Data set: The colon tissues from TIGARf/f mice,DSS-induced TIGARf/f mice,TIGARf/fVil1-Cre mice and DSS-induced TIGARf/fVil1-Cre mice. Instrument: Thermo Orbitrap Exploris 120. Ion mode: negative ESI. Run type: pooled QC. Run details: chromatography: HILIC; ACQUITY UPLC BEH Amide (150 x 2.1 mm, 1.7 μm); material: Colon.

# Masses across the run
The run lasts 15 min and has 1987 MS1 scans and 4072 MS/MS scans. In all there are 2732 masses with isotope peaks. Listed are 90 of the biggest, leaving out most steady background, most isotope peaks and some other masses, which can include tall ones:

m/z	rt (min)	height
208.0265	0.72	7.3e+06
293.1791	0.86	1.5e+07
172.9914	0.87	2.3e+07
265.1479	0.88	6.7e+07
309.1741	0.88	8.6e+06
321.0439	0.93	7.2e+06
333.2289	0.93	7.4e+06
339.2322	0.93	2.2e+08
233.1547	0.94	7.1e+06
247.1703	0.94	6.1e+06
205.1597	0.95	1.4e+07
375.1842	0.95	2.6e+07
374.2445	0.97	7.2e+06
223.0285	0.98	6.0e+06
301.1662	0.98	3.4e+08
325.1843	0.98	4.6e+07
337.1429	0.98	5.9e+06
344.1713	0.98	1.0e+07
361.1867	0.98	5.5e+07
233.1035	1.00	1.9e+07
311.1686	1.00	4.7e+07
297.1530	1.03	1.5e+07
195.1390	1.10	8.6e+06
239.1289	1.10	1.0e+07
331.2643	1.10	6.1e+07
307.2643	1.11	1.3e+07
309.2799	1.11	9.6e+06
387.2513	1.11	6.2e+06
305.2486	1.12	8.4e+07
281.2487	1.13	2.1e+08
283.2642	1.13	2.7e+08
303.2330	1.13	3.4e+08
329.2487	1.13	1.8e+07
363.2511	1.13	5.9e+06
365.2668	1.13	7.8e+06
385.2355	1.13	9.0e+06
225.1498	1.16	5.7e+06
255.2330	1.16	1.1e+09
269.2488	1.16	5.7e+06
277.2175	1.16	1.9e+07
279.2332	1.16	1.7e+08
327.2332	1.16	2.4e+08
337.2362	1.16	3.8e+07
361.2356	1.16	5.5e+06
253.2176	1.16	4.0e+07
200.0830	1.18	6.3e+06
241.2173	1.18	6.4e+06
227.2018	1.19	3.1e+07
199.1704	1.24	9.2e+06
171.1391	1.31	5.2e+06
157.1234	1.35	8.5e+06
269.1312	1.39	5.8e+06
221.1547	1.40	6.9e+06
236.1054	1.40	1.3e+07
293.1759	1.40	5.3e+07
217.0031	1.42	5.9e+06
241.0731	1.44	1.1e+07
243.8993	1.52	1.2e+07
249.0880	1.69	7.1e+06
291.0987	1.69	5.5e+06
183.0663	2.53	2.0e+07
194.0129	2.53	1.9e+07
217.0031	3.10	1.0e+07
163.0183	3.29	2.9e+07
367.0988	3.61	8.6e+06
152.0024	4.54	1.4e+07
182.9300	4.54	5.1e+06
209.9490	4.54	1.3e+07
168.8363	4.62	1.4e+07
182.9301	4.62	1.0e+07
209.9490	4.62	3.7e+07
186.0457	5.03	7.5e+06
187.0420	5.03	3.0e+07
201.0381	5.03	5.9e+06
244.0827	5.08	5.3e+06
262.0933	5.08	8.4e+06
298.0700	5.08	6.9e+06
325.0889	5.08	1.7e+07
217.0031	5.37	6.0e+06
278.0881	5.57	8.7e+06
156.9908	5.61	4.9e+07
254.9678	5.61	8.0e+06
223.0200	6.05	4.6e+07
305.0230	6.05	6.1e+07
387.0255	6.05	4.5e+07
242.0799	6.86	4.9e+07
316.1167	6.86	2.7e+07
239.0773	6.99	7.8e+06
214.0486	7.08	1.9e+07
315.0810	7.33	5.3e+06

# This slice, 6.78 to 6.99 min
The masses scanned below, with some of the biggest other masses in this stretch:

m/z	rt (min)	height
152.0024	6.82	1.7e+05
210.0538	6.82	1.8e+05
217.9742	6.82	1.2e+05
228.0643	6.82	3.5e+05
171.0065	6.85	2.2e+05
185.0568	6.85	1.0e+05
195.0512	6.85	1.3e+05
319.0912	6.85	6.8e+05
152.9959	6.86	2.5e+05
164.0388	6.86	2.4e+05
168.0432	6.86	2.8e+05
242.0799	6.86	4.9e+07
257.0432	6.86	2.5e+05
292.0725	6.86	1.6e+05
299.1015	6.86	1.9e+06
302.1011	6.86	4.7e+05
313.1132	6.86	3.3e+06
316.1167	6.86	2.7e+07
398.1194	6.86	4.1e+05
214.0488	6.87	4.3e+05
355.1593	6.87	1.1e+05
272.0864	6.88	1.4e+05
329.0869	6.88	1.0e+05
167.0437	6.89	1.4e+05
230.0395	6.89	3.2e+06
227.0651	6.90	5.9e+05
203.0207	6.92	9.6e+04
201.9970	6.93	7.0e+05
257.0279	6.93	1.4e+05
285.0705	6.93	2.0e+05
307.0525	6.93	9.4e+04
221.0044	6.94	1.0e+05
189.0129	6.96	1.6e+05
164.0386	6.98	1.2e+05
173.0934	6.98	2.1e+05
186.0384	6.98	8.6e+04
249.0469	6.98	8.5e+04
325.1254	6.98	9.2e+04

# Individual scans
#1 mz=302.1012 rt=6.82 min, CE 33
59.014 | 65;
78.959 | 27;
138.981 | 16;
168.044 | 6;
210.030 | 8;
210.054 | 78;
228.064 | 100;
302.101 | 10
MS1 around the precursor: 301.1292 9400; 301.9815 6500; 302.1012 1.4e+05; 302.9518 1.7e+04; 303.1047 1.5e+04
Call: Likely formula C7H18NO6P ([M+CH3COO]-, ion C9H21NO8P-). Another ion of the same compound would help confirm this.
Fragment ions: 59.014: C2H3O2- | 78.959: O3P- | 138.981: C2H4O5P- | 168.044: C4H11NO4P- | 210.054: C6H13NO5P- | 228.064: C6H15NO6P- | 302.101: C9H21NO8P- (precursor)

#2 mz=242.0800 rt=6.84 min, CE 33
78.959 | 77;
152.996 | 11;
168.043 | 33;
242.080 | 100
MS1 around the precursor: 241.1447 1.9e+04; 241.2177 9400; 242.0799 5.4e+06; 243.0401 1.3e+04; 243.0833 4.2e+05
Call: Ion formula C7H17NO6P-; adduct and structure open.
Fragment ions: 78.959: O3P- | 152.996: C3H6O5P- | 168.043: C4H11NO4P- | 242.080: C7H17NO6P- (precursor)

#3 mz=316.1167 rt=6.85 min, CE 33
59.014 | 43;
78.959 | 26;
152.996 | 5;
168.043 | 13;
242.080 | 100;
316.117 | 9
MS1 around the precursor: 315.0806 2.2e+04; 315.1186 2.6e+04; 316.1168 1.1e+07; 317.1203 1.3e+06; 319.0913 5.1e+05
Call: Ion formula C10H23NO8P-; adduct and structure open.
Fragment ions: 59.014: C2H3O2- | 78.959: O3P- | 152.996: C3H6O5P- | 168.043: C4H11NO4P- | 242.080: C7H17NO6P- | 316.117: C10H23NO8P- (precursor)

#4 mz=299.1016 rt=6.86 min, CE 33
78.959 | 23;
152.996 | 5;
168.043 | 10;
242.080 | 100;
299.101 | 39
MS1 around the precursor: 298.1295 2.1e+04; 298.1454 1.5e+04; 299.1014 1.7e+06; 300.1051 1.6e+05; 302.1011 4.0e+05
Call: Ranked ion formulas (unconfirmed): C9H20N2O7P- 0.62. Under C9H20N2O7P-: peaks explained: 242.080 C7H17NO6P-, 168.043 C4H11NO4P-, 152.996 C3H6O5P-, 78.959 O3P-. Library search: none.

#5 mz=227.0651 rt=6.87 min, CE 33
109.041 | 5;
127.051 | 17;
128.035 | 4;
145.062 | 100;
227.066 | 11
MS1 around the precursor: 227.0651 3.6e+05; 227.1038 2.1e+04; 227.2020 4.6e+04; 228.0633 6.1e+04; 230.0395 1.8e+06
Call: Low-mass fragments fit 145.062 C5H9N2O3-, 127.051 C5H7N2O2-. Formula: undetermined. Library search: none.

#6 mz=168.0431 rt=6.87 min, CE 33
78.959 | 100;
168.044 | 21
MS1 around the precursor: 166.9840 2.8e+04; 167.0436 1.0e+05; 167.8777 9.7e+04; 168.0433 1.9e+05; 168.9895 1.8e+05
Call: Elutes with scan 2, which has this ion among its fragments, so it may be a piece formed before the scan. From this scan alone: Likely formula C4H12NO4P ([M-H]-, ion C4H11NO4P-).
Fragment ions: 78.959: O3P- | 168.044: C4H11NO4P- (precursor)
Possible structures for C4H12NO4P [M-H]- (probability): 0.38 Demanyl phosphate, CN(C)CCOP(=O)(O)O | 0.09 3-aminobutan-2-yl dihydrogen phosphate, CC(N)C(C)OP(=O)(O)O | 0.53 not listed

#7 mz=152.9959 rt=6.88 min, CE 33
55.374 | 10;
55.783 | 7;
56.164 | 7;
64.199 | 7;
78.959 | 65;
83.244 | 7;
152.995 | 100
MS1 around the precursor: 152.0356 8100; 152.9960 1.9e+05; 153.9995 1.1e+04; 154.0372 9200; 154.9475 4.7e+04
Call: Elutes with scan 2, whose fragments include this mass, so it may be a piece broken off in the ion source. Going by this scan only: Best ion formula, uncertain: C3H6O5P-. Another ion of the same compound would help confirm this.
Fragment ions: 78.959: O3P- | 152.995: C3H6O5P- (precursor)

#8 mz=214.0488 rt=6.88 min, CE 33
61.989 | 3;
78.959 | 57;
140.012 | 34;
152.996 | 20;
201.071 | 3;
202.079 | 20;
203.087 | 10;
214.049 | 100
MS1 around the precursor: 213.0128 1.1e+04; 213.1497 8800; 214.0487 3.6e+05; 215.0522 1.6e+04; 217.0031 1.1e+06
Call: Comes out with scan 6, and the two masses fit one molecule, C4H12NO4P, as [M-H]- there and [M+HCOO]- here. So this ion is probably C5H13NO6P-.
Fragment ions: 78.959: O3P- | 140.012: C2H7NO4P- | 152.996: C3H6O5P- | 214.049: C5H13NO6P- (precursor)

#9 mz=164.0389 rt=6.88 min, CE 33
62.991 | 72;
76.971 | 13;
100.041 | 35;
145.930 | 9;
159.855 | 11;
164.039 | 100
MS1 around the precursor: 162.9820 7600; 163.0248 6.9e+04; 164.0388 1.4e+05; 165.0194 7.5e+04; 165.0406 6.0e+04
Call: Low-mass fragments fit 100.041 C4H6NO2-. Formula: undetermined. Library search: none.

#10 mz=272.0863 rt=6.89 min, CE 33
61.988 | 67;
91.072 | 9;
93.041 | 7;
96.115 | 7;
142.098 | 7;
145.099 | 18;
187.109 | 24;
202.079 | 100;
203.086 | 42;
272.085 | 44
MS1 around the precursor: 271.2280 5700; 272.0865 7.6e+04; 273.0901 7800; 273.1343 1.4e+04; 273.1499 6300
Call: Low-mass fragments fit 145.099 C6H13N2O2-, 142.098 C6H12N3O-. Formula: undetermined. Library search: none.

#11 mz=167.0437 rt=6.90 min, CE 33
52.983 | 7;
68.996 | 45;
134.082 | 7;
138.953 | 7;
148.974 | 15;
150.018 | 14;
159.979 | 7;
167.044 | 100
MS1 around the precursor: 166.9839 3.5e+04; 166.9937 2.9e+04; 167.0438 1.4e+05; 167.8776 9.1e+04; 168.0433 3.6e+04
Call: Likely formula C5H10N2O3 ([M+Na-2H]-, ion C5H8N2NaO3-). Another ion of the same compound would help confirm this.
Fragment ions: 68.996: CH2NaO2- | 150.018: C5H5NNaO3- | 167.044: C5H8N2NaO3- (precursor)

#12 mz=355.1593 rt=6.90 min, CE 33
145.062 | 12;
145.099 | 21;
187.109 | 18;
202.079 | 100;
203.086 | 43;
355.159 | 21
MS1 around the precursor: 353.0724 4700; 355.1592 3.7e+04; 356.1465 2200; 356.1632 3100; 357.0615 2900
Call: Low-mass fragments fit 145.099 C6H13N2O2-, 145.062 C5H9N2O3-. Formula: undetermined. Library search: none.

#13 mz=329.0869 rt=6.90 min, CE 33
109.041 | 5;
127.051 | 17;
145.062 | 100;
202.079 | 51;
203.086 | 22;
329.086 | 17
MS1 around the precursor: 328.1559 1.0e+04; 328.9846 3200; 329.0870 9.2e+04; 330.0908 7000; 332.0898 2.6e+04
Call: Ranked ion formulas (unconfirmed): C13H12F3N4O3- 0.66. If right, neutral C13H13F3N4O3, [M-H]-. Under C13H12F3N4O3-: assigned product ions: 145.062 C5H9N2O3-, 127.051 C5H7N2O2-. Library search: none.

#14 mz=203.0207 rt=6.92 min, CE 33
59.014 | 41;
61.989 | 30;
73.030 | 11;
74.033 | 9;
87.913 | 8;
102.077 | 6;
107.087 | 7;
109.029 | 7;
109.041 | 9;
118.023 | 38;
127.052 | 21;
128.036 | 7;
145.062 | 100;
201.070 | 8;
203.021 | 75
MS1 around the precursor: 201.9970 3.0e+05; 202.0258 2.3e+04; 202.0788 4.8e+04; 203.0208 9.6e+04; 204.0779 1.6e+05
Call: Low-mass fragments fit 59.014 C2H3O2-. Formula: undetermined. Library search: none.

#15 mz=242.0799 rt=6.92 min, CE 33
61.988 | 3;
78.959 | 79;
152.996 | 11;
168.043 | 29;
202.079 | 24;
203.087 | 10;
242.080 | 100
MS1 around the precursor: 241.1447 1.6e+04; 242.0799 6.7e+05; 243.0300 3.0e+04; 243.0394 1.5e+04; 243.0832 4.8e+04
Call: Comes out with scan 3, whose fragments include this mass, so it may be a piece broken off in the ion source. Going by this scan only: Ion formula C7H17NO6P-; adduct and structure open.
Fragment ions: 78.959: O3P- | 152.996: C3H6O5P- | 168.043: C4H11NO4P- | 242.080: C7H17NO6P- (precursor)

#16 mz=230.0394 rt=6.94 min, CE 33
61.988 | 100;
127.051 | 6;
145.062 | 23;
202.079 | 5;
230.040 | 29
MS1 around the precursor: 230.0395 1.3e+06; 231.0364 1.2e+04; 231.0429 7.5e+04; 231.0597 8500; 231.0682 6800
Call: Formula: undetermined. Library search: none.

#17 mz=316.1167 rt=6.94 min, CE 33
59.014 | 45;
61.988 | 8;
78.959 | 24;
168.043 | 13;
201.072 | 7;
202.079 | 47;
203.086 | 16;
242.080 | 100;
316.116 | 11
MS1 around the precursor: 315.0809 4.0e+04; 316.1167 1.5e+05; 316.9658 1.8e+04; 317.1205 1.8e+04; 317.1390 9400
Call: [M+CH3COO]- of C8H20NO6P: Glycero-3-phosphocholine, C[N+](C)(C)CCOP(=O)([O-])OCC(O)CO.
Fragment ions: 59.014: C2H3O2- | 78.959: O3P- metaphosphate | 168.043: C4H11NO4P- | 242.080: C7H17NO6P- from *[N+](C)(C)CCOP(=O)([O-])OCC(O)CO | 316.116: C10H23NO8P- (precursor)
Possible structures for C8H20NO6P [M+CH3COO]- (probability): 0.94 Glycero-3-phosphocholine, C[N+](C)(C)CCOP(=O)([O-])OCC(O)CO | 0.06 not listed

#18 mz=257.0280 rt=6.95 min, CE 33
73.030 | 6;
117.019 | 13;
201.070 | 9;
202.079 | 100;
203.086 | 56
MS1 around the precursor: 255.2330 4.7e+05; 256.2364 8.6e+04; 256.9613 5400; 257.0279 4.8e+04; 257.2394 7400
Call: Low-mass fragments fit 117.019 C4H5O4-, 73.030 C3H5O2-. Formula: undetermined. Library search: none.

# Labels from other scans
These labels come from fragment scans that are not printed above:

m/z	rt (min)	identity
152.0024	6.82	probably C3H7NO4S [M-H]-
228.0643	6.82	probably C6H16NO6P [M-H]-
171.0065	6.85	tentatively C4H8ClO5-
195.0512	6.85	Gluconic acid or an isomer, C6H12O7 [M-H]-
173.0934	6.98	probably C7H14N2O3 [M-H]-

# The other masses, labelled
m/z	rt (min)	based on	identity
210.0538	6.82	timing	probably [M-H-H2O]- of the molecule that gives 228.0643 (C6H16NO6P)
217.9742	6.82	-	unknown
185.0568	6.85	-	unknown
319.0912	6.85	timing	probably [M+NO3]- of the molecule that gives 316.1167 (Glycero-3-phosphocholine)
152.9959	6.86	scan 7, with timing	C3H6O5P-, probably an in-source fragment of the molecule that gives 214.0488 (C5H13NO6P-)
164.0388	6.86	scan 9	unknown
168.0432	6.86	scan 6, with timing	C4H11NO4P-, probably an in-source fragment of the molecule that gives 316.1167 (Glycero-3-phosphocholine)
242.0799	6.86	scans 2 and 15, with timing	C7H17NO6P-, probably an in-source fragment of the molecule that gives 316.1167 (Glycero-3-phosphocholine)
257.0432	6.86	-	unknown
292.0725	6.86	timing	probably [M+Cl]- of the molecule that gives 316.1167 (Glycero-3-phosphocholine)
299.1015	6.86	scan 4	unknown
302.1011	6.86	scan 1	probably C7H18NO6P [M+CH3COO]-
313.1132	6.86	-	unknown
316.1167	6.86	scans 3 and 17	Glycero-3-phosphocholine, C8H20NO6P [M+CH3COO]-
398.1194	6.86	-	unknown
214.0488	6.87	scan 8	C5H13NO6P-
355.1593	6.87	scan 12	unknown
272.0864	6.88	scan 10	unknown
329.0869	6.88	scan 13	unknown
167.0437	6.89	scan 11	probably C5H10N2O3 [M+Na-2H]-
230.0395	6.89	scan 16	unknown
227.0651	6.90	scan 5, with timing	probably [M-H+CH3COONa]- of the molecule that gives 167.0437 (C5H10N2O3)
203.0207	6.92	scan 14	unknown
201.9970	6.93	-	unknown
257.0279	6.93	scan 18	unknown
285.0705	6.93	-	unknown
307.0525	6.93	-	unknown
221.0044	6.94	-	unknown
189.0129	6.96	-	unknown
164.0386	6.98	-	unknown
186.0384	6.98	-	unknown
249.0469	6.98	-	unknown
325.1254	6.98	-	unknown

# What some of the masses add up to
- At 6.82 min, 2 masses probably come from one molecule, C6H16NO6P: 228.0643 [M-H]- and 210.0538 [M-H-H2O]-.
- At 6.86 min, 5 masses probably come from one molecule, Glycero-3-phosphocholine (C8H20NO6P): 316.1167 [M+CH3COO]-, 292.0725 [M+Cl]-, 319.0912 [M+NO3]-, 168.0432 fragment and 242.0799 fragment.
- At 6.89 min, 2 masses probably come from one molecule, C5H10N2O3: 167.0437 [M+Na-2H]- and 227.0651 [M-H+CH3COONa]-.